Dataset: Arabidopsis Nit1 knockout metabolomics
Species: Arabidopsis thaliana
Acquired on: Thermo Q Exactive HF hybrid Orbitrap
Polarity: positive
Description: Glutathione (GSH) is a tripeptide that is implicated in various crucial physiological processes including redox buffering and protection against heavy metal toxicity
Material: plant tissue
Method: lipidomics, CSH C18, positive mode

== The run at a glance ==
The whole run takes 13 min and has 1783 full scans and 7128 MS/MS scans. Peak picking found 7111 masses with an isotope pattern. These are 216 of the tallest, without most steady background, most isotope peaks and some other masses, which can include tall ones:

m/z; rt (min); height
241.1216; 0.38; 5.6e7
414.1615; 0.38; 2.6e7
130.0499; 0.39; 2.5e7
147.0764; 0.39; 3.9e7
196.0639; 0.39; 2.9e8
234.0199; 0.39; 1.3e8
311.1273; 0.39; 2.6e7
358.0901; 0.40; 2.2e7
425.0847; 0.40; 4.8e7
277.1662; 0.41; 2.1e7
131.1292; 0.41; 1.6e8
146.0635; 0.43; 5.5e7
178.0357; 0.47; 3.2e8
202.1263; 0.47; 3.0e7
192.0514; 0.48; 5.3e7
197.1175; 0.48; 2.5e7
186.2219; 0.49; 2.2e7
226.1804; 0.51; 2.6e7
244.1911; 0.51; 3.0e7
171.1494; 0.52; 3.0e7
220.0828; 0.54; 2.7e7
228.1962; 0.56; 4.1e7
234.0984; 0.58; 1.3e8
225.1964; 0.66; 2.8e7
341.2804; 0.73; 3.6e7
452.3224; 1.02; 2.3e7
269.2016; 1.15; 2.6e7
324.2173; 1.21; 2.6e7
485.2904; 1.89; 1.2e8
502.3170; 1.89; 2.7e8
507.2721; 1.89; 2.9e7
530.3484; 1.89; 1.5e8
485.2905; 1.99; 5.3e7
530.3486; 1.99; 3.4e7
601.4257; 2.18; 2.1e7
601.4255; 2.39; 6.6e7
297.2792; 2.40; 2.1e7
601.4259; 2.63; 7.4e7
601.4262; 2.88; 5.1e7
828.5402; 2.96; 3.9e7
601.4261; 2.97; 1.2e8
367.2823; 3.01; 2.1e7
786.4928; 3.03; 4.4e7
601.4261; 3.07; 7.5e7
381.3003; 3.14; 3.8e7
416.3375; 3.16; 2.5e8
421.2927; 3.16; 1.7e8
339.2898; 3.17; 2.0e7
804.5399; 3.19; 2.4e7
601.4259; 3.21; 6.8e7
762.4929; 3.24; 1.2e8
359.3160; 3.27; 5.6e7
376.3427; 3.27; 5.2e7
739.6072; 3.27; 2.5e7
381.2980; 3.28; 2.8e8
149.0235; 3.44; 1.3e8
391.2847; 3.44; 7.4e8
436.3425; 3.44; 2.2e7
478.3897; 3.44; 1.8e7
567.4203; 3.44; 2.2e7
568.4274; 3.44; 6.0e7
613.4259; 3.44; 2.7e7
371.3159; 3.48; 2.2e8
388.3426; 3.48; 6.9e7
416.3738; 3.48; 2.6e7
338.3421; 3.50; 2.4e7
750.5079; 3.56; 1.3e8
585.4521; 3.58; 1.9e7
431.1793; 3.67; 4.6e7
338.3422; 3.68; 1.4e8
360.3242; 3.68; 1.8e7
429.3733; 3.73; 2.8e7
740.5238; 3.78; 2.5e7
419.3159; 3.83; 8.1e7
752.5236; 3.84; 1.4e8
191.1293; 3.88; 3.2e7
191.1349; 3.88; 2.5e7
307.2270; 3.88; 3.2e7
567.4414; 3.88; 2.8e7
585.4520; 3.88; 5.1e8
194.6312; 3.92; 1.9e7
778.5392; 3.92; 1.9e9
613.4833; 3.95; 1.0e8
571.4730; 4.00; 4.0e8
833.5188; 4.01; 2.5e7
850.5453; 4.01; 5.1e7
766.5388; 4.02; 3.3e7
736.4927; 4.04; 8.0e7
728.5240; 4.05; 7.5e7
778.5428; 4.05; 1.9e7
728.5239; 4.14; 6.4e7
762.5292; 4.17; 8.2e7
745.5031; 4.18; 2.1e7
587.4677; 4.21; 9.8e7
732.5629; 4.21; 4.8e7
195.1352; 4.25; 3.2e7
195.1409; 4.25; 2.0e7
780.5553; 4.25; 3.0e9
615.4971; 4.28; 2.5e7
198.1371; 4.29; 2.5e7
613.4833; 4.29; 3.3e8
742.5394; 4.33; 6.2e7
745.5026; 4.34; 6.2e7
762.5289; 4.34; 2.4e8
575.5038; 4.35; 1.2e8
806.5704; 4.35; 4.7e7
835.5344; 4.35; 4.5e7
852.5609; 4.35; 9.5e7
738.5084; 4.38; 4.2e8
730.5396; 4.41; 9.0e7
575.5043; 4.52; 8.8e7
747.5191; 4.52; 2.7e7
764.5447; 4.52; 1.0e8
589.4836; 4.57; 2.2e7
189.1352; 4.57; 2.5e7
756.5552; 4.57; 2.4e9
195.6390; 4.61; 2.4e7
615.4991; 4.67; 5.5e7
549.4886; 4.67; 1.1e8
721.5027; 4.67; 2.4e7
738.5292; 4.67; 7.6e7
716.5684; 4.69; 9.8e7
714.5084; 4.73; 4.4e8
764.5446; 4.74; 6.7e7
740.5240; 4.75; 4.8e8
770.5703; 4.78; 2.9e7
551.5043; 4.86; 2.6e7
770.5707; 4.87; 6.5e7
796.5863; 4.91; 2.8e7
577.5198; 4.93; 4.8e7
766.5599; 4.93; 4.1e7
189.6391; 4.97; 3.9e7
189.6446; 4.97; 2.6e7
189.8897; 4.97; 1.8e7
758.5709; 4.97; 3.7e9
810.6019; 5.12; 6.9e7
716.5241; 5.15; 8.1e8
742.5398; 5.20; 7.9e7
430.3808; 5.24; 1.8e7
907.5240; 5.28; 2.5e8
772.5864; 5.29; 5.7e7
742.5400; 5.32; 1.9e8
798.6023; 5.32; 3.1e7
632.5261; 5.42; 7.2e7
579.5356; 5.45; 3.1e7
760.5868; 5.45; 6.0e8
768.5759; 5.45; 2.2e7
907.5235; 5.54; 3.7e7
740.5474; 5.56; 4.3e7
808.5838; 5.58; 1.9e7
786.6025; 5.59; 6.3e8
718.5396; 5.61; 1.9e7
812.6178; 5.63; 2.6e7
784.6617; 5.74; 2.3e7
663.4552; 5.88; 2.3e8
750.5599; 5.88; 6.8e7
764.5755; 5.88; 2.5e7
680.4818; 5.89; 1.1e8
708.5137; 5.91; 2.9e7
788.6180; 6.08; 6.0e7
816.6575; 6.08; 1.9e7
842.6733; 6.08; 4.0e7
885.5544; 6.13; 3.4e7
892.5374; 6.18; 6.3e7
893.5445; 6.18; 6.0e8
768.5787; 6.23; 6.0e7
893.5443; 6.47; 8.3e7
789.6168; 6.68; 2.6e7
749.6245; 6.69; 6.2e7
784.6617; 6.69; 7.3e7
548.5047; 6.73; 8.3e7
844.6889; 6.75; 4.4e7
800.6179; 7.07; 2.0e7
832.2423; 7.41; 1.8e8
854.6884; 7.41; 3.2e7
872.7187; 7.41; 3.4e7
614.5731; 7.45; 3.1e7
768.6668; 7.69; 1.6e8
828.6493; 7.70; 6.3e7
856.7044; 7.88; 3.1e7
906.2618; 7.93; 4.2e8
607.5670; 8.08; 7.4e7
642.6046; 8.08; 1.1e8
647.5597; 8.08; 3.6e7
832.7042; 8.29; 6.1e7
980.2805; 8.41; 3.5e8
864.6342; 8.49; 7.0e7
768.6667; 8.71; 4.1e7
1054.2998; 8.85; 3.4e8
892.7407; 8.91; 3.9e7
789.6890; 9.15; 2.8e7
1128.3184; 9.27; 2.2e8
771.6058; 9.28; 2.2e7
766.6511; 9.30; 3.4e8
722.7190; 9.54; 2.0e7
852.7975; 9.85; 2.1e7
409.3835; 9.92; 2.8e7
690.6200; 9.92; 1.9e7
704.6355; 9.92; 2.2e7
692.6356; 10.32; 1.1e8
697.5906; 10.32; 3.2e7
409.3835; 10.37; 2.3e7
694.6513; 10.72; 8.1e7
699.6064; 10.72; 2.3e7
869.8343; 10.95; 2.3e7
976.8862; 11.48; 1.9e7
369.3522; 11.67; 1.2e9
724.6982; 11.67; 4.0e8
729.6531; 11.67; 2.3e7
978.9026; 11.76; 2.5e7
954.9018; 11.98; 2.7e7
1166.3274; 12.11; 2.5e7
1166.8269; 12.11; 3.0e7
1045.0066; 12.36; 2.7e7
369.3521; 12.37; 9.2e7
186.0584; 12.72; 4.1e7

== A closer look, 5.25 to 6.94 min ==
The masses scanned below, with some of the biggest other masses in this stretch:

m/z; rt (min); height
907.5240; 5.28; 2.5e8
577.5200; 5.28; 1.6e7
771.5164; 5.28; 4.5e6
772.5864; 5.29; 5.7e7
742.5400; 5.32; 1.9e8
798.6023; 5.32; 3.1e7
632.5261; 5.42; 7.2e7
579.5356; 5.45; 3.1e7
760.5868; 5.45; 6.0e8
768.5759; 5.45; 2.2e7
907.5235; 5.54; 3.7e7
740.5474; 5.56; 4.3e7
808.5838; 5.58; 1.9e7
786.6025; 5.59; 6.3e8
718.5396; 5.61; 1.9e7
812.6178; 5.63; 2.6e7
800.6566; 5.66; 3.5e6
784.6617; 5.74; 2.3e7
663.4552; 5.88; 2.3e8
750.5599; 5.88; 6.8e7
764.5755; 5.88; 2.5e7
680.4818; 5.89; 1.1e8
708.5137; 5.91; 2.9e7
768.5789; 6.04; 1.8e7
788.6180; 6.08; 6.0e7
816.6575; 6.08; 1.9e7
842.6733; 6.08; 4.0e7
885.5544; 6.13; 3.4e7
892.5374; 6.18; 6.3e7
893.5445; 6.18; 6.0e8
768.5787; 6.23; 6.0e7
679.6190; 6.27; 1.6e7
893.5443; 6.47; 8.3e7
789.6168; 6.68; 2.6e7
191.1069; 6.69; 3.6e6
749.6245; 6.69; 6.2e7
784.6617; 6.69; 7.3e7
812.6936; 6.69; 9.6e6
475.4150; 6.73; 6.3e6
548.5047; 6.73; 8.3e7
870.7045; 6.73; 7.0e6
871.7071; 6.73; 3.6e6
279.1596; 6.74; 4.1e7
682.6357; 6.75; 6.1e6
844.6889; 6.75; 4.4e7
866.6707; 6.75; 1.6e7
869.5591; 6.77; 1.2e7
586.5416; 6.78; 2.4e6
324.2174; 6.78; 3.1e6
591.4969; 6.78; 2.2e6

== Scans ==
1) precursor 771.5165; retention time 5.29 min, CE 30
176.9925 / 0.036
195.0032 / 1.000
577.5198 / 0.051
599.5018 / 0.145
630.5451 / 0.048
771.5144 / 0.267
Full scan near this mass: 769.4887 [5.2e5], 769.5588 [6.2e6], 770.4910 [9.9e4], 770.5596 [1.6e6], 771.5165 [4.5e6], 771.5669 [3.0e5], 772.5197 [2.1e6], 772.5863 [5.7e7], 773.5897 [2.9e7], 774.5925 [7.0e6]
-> Best ion formula, uncertain: C40H77NaO10P+.
Fragment ions:
- 195.0032 C3H9NaO6P+
- 577.5198 C37H69O4+
- 599.5018 C37H68NaO4+
- 771.5144 C40H77NaO10P+ precursor

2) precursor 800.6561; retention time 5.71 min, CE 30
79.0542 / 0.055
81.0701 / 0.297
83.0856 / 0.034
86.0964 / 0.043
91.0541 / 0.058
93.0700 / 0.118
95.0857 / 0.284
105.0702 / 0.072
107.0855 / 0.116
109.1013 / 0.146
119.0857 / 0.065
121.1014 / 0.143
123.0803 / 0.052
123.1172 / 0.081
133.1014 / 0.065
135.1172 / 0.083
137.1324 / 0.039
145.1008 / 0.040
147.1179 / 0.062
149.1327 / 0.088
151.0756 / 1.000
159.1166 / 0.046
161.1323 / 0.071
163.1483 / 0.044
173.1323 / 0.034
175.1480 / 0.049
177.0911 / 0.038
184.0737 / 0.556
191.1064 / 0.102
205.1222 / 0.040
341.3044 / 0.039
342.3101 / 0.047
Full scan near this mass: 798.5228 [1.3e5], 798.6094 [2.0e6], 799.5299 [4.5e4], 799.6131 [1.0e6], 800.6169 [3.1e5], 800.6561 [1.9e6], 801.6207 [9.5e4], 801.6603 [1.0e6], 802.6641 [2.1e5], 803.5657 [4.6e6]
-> Level 3: PC O-38:2 | C46H90NO7P | [M+H]+. Sum composition; the individual chains are not resolved.
Fragment ions:
- 79.0542 C6H7+
- 81.0701 C6H9+
- 86.0964 C5H12N+
- 91.0541 C7H7+
- 93.0700 C7H9+
- 95.0857 C7H11+
- 105.0702 C8H9+
- 107.0855 C8H11+
- 109.1013 C8H13+
- 119.0857 C9H11+
- 121.1014 C9H13+
- 123.0803 C8H11O+
- 123.1172 C9H15+
- 133.1014 C10H13+
- 135.1172 C10H15+
- 147.1179 C11H15+
- 149.1327 C11H17+
- 151.0756 C9H11O2+
- 159.1166 C12H15+
- 161.1323 C12H17+
- 163.1483 C12H19+
- 175.1480 C13H19+
- 184.0737 C5H15NO4P+
- 191.1064 C12H15O2+

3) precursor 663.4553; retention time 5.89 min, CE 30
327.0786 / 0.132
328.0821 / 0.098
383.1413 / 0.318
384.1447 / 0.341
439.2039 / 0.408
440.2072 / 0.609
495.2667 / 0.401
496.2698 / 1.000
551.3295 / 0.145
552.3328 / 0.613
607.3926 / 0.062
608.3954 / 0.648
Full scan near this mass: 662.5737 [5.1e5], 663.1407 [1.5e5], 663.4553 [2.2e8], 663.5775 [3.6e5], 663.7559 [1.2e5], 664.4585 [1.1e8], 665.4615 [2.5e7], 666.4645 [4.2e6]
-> Likely Tris(2,4-di-tert-butylphenyl)phosphate, CC(C)(C)c1ccc(OP(=O)(Oc2ccc(C(C)(C)C)cc2C(C)(C)C)Oc2ccc(C(C)(C)C)cc2C(C)(C)C)c(C(C)(C)C)c1 (C42H63O4P, [M+H]+).

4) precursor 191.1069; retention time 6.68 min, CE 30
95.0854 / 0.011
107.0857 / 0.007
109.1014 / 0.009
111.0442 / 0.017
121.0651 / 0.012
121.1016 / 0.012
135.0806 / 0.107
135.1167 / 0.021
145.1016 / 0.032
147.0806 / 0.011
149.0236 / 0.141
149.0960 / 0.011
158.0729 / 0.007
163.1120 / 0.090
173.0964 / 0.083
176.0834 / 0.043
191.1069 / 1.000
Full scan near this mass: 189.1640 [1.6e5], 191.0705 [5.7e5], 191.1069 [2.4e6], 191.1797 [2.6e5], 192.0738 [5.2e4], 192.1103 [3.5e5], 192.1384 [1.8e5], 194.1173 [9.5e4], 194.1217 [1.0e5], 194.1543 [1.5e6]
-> C12H15O2+; most likely C12H14O2 as [M+H]+. No structure assigned. (p = 0.81).
Fragment ions:
- 95.0854 C7H11+ (C5H4O2 lost)
- 107.0857 C8H11+ (C4H4O2 lost)
- 109.1014 C8H13+ (C4H2O2 lost)
- 111.0442 C6H7O2+ (C6H8 lost)
- 121.0651 C8H9O+ (C4H6O lost)
- 121.1016 C9H13+ (C3H2O2 lost)
- 135.0806 C9H11O+ (C3H4O lost)
- 135.1167 C10H15+ (C2O2 lost)
- 145.1016 C11H13+ (CH2O2 lost)
- 147.0806 C10H11O+ (C2H4O lost)
- 149.0960 C10H13O+ (C2H2O lost)
- 163.1120 C11H15O+ (CO lost)
- 173.0964 C12H13O+ (H2O lost)
- 176.0834 C11H12O2+•
- 191.1069 C12H15O2+ precursor

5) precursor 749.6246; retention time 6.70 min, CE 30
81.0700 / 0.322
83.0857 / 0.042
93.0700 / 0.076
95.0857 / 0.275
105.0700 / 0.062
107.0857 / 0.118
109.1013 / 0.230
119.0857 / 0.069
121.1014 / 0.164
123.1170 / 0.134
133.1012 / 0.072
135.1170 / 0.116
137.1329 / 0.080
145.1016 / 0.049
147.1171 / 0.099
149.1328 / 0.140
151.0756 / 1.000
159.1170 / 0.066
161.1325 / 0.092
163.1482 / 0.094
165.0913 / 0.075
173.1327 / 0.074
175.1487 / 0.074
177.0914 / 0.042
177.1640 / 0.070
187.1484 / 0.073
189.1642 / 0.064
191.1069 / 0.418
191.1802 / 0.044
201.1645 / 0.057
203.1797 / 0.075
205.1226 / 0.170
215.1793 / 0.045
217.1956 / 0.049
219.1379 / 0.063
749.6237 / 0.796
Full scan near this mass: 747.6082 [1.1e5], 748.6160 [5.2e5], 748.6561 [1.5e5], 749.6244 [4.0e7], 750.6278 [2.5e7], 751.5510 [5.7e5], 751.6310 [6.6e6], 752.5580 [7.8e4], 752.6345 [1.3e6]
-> Best ion formula, uncertain: C53H81O2+. (p = 0.76). Class: Prenol lipids.
Possible structures for C53H80O2 [M+H]+ (probability):
- 0.23 Plastoquinone, CC(C)=CCCC(C)=CCCC(C)=CCCC(C)=CCCC(C)=CCCC(C)=CCCC(C)=CCCC(C)=CCCC(C)=CCC1=CC(=O)C(C)=C(C)C1=O
- 0.04 CC(C)=CCCC(C)=CCCC(C)=CCCC(C)=CCCC(C)=CCCC=C(C)CCC(C)=CCCC(C)=CCCC(C)=CCC1=CC(=O)C(C)=C(C)C1=O
- 0.73 none of these
Fragment ions:
- 81.0700 C6H9+
- 83.0857 C6H11+
- 93.0700 C7H9+
- 95.0857 C7H11+
- 105.0700 C8H9+
- 107.0857 C8H11+
- 109.1013 C8H13+
- 119.0857 C9H11+
- 121.1014 C9H13+
- 123.1170 C9H15+
- 133.1012 C10H13+
- 135.1170 C10H15+
- 137.1329 C10H17+
- 145.1016 C11H13+
- 147.1171 C11H15+
- 149.1328 C11H17+
- 151.0756 C9H11O2+
- 159.1170 C12H15+
- 161.1325 C12H17+
- 163.1482 C12H19+
- 165.0913 C10H13O2+
- 173.1327 C13H17+
- 175.1487 C13H19+
- 177.0914 C11H13O2+
- 177.1640 C13H21+
- 187.1484 C14H19+
- 189.1642 C14H21+
- 191.1069 C12H15O2+
- 191.1802 C14H23+
- 201.1645 C15H21+
- 203.1797 C15H23+
- 205.1226 C13H17O2+
- 215.1793 C16H23+
- 217.1956 C16H25+
- 219.1379 C14H19O2+
- 749.6237 C53H81O2+ precursor

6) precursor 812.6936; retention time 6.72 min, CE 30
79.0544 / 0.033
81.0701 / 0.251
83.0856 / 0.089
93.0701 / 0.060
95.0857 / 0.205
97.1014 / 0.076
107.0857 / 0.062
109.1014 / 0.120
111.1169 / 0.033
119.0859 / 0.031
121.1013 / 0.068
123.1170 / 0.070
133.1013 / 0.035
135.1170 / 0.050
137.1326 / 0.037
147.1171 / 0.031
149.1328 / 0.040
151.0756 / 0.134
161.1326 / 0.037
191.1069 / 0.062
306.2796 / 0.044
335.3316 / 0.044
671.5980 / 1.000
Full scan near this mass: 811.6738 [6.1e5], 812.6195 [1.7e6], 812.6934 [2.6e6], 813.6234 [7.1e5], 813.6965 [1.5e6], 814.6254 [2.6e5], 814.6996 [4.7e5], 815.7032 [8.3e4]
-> Low-mass fragments fit 151.0756 C9H11O2+, 135.1170 C10H15+, 123.1170 C9H15+, 121.1013 C9H13+, 109.1014 C8H13+, 107.0857 C8H11+, 97.1014 C7H13+, 95.0857 C7H11+, 93.0701 C7H9+, 83.0856 C6H11+, 81.0701 C6H9+.

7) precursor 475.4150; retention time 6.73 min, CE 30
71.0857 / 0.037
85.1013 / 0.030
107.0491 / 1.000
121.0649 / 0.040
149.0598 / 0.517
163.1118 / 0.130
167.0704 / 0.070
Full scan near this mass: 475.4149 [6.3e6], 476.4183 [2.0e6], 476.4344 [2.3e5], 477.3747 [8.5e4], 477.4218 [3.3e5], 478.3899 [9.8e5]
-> Likely octadecyl 3-(3-tert-butyl-4-hydroxyphenyl)propanoate, CCCCCCCCCCCCCCCCCCOC(=O)CCc1ccc(O)c(C(C)(C)C)c1 or a close isomer (C31H54O3, [M+H]+). (p = 0.71). Class: Fatty Acyls.
Fragment ions:
- 107.0491 C7H7O+
- 121.0649 C8H9O+
- 149.0598 C9H9O2+
- 163.1118 C11H15O+
- 167.0704 C9H11O3+

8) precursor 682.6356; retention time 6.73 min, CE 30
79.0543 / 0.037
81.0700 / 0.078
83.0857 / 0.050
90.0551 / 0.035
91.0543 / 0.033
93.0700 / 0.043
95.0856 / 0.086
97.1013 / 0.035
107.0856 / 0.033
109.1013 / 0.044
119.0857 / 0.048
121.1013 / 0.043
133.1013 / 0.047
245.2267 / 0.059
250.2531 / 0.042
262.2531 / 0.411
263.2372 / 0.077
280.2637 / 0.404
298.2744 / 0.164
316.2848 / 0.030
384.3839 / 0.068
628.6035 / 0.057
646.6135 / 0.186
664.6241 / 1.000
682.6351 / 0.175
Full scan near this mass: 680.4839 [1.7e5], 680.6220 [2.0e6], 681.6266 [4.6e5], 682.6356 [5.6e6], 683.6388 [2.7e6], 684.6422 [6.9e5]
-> Ion formula C42H84NO5+; adduct and structure open. (p = 1.00). Class: Sphingolipids.
Fragment ions:
- 81.0700 C6H9+
- 83.0857 C6H11+
- 93.0700 C7H9+
- 95.0856 C7H11+
- 109.1013 C8H13+
- 119.0857 C9H11+
- 121.1013 C9H13+
- 133.1013 C10H13+
- 245.2267 C18H29+
- 250.2531 C17H32N+
- 262.2531 C18H32N+
- 263.2372 C18H31O+
- 280.2637 C18H34NO+
- 298.2744 C18H36NO2+
- 384.3839 C24H50NO2+
- 628.6035 C42H78NO2+ (3 H2O lost)
- 646.6135 C42H80NO3+ (2 H2O lost)
- 664.6241 C42H82NO4+ (H2O lost)
- 682.6351 C42H84NO5+ precursor

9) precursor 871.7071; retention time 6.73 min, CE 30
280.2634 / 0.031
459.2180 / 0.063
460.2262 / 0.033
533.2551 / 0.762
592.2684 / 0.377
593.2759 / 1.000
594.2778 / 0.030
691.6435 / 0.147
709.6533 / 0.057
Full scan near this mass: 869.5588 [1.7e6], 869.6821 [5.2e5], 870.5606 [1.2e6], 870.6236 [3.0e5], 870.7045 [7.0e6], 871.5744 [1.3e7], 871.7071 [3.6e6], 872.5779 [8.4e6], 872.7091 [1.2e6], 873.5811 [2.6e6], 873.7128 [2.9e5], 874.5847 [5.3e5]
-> Best ion formula, uncertain: C50H96NO10+. The selected precursor is its M+1 isotope peak. The spectrum may be mixed.

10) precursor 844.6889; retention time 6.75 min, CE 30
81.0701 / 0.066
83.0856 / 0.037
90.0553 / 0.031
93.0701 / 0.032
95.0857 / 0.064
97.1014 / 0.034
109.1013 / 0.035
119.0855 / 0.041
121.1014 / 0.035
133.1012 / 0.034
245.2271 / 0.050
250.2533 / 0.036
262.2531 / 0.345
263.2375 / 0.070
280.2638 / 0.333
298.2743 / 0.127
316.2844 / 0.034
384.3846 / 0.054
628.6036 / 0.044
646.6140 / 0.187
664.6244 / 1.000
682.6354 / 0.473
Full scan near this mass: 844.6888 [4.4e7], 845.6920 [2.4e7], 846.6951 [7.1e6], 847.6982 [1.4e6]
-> C48H94NO10+; most likely C48H93NO10 as [M+H]+. No structure assigned. (p = 0.97). Class: Sphingolipids.
Fragment ions:
- 81.0701 C6H9+
- 95.0857 C7H11+
- 119.0855 C9H11+
- 245.2271 C18H29+
- 262.2531 C18H32N+
- 263.2375 C18H31O+
- 280.2638 C18H34NO+
- 298.2743 C18H36NO2+
- 384.3846 C24H50NO2+
- 646.6140 C42H80NO3+
- 664.6244 C42H82NO4+
- 682.6354 C42H84NO5+

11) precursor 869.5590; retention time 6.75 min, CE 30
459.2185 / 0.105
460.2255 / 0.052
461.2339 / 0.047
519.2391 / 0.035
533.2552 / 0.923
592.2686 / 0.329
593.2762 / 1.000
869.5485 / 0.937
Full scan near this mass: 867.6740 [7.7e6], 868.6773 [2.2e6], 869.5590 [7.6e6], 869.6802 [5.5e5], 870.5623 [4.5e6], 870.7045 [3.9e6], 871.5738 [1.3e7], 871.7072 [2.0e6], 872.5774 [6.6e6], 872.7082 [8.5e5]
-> Best ion formula, uncertain: C55H73N4O5+. (p = 0.51).
Possible structures for C55H72N4O5 [M+H]+ (probability):
- 0.13 C=Cc1c(C)c2cc3nc(c4c5[nH]c(cc6nc(cc1[nH]2)C(C)=C6CC)c(C)c5C(=O)C4C(=O)OC)C(CCC(=O)OCC=C(C)CCC=C(C)CCCC(C)CCCC(C)C)C3C (in silico)
- 0.87 none of these
Fragment ions:
- 533.2552 C33H33N4O3+
- 592.2686 C35H36N4O5+•
- 593.2762 C35H37N4O5+
- 869.5485 C55H73N4O5+ precursor

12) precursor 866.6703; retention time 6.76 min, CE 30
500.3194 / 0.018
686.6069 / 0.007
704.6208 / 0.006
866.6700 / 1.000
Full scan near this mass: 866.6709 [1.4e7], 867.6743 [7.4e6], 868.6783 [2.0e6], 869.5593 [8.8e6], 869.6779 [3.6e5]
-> Elutes with scan 10, and together they fit one molecule, C48H93NO10, as [M+H]+ there and [M+Na]+ here. That would make the ion C48H93NNaO10+.
Fragment ions:
- 500.3194 C24H47NNaO8+
- 686.6069 C42H81NNaO4+
- 704.6208 C44H82NO5+
- 866.6700 C48H93NNaO10+ precursor

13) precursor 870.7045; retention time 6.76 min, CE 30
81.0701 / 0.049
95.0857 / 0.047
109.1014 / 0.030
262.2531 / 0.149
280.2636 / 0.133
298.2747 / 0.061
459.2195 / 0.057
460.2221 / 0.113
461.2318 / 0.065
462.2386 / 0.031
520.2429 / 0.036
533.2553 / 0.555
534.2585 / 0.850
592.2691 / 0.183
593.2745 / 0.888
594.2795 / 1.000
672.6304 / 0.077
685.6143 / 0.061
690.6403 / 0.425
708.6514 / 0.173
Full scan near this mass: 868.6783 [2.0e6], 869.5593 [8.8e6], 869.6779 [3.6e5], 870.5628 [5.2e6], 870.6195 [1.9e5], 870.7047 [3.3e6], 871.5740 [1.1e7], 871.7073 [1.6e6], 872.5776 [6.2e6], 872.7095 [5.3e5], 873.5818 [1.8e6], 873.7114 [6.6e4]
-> Best ion formula, uncertain: C50H96NO10+. Some main peaks are unassigned, so the spectrum may be mixed. The spectrum may be mixed.

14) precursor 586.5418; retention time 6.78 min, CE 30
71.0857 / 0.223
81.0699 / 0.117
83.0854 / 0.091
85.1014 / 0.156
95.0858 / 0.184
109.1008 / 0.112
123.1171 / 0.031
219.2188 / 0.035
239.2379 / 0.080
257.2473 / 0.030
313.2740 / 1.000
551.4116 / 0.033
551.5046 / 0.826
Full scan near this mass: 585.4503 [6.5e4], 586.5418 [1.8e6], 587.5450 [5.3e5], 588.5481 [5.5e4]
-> Level 3: DG 16:0_16:0 | C35H68O5 | [M+NH4]+.
Fragment ions:
- 71.0857 C5H11+
- 81.0699 C6H9+
- 83.0854 C6H11+
- 85.1014 C6H13+
- 95.0858 C7H11+
- 109.1008 C8H13+
- 239.2379 C16H31O+
- 313.2740 C19H37O3+
- 551.5046 C35H67O4+ (H2O + NH3 lost)

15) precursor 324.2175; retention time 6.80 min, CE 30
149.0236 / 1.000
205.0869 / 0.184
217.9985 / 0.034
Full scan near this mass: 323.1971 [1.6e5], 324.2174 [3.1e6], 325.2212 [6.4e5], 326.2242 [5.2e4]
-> C18H30NO4+; most likely C18H26O4 as [M+NH4]+. No structure assigned. (p = 0.98). Class: Benzene and substituted derivatives.
Possible structures for C18H26O4 [M+NH4]+ (probability):
- 0.18 1-O-butyl 2-O-hexyl benzene-1,2-dicarboxylate, CCCCCCOC(=O)c1ccccc1C(=O)OCCCC
- 0.82 none of these
Fragment ions:
- 149.0236 C8H5O3+

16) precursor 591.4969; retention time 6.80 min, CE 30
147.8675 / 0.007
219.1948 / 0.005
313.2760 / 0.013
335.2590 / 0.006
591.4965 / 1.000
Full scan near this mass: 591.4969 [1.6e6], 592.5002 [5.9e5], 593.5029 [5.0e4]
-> Ion formula C35H68NaO5+; adduct and structure open. This scan alone may not settle the call.

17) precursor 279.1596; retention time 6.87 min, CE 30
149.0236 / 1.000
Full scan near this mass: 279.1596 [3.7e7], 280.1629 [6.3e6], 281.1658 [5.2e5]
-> Tentatively Dibutyl phthalate, CCCCOC(=O)c1ccccc1C(=O)OCCCC or a related isomer (C16H22O4, [M+H]+). (p = 0.64). Class: Benzene and substituted derivatives.
Possible structures for C16H22O4 [M+H]+ (probability):
- 0.48 Dibutyl phthalate, CCCCOC(=O)c1ccccc1C(=O)OCCCC
- 0.07 Diisobutyl phthalate, CC(C)COC(=O)c1ccccc1C(=O)OCC(C)C
- 0.05 Octyl hydrogen phthalate, CCCCCCCCOC(=O)c1ccccc1C(=O)O
- 0.04 MEHP, CCCCC(CC)COC(=O)c1ccccc1C(=O)O
- 0.36 none of these
Fragment ions:
- 149.0236 C8H5O3+

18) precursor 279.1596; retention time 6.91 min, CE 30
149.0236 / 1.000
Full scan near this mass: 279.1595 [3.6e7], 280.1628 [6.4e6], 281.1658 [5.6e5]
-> Tentatively Dibutyl phthalate, CCCCOC(=O)c1ccccc1C(=O)OCCCC or a related isomer (C16H22O4, [M+H]+). (p = 0.61). Class: Benzene and substituted derivatives.
Possible structures for C16H22O4 [M+H]+ (probability):
- 0.48 Dibutyl phthalate, CCCCOC(=O)c1ccccc1C(=O)OCCCC
- 0.07 Diisobutyl phthalate, CC(C)COC(=O)c1ccccc1C(=O)OCC(C)C
- 0.05 Octyl hydrogen phthalate, CCCCCCCCOC(=O)c1ccccc1C(=O)O
- 0.40 none of these
Fragment ions:
- 149.0236 C8H5O3+

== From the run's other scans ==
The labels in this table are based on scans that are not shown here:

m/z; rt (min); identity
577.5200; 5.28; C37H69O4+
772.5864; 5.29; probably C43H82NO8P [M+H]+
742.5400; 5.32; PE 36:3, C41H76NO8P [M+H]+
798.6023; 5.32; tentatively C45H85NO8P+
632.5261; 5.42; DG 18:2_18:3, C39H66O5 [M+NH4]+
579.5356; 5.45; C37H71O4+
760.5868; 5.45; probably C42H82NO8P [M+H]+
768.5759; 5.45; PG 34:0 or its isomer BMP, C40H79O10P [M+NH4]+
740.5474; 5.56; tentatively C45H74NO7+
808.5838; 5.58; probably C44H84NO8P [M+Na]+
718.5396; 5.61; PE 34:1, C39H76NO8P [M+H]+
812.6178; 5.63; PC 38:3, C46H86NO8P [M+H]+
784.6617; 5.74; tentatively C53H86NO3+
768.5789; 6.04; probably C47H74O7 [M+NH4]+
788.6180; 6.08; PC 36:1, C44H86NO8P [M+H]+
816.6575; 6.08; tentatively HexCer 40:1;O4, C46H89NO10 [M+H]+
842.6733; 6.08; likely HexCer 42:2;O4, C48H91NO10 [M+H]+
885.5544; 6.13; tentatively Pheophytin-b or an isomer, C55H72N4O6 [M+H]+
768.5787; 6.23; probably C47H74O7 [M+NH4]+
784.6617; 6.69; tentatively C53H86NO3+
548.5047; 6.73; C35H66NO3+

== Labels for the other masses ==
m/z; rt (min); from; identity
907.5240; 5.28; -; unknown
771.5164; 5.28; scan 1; tentatively C40H77NaO10P+
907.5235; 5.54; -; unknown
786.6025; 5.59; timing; probably [M+H]+ of the molecule that gives 808.5838 (C44H84NO8P)
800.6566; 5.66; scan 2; PC O-38:2, C46H90NO7P [M+H]+
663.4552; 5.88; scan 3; likely Tris(2,4-di-tert-butylphenyl)phosphate, C42H63O4P [M+H]+, usually a lab contaminant
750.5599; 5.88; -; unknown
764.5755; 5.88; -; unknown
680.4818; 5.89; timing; probably [M+NH4]+ of the molecule that gives 663.4552 (likely Tris(2,4-di-tert-butylphenyl)phosphate), usually a lab contaminant
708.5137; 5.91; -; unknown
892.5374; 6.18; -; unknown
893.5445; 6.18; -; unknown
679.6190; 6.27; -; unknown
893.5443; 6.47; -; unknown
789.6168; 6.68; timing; probably [M+Na]+ of the molecule that gives 784.6617 (tentatively C53H82O3)
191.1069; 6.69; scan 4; probably C12H14O2 [M+H]+
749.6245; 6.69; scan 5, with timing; probably [M+H-H2O]+ of the molecule that gives 784.6617 (tentatively C53H82O3)
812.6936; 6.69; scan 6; unknown
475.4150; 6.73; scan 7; likely octadecyl 3-(3-tert-butyl-4-hydroxyphenyl)propanoate or an isomer, C31H54O3 [M+H]+, usually a lab contaminant
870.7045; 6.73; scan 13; tentatively C50H96NO10+ (the spectrum may be mixed)
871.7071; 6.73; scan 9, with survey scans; probably an isotope peak of 870.7045
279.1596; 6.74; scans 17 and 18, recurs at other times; tentatively Dibutyl phthalate or an isomer, C16H22O4 [M+H]+, usually a lab contaminant (perhaps background, or a peak's tail)
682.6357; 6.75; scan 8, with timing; C42H84NO5+, probably an in-source fragment of the molecule that gives 844.6889 (C48H93NO10)
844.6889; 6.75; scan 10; probably C48H93NO10 [M+H]+
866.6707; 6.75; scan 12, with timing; probably [M+Na]+ of the molecule that gives 844.6889 (C48H93NO10)
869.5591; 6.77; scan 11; tentatively C55H73N4O5+
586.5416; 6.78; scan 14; DG 16:0_16:0, C35H68O5 [M+NH4]+
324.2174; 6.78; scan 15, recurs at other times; probably C18H26O4 [M+NH4]+ (perhaps background, or a peak's tail)
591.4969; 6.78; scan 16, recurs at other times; probably C35H68NaO5+ (perhaps background, or a peak's tail)

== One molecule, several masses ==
- At 5.58 min, 2 masses probably come from one molecule, C44H84NO8P: 808.5838 [M+Na]+ and 786.6025 [M+H]+.
- At 5.88 min, 2 masses probably come from one molecule, likely Tris(2,4-di-tert-butylphenyl)phosphate (C42H63O4P), usually a lab contaminant: 663.4552 [M+H]+ and 680.4818 [M+NH4]+.
- At 6.69 min, 3 masses probably come from one molecule, C53H82O3: 784.6617 [M+NH4]+, 789.6168 [M+Na]+ and 749.6245 [M+H-H2O]+.
- At 6.75 min, 3 masses probably come from one molecule, C48H93NO10: 844.6889 [M+H]+, 866.6707 [M+Na]+ and 682.6357 fragment.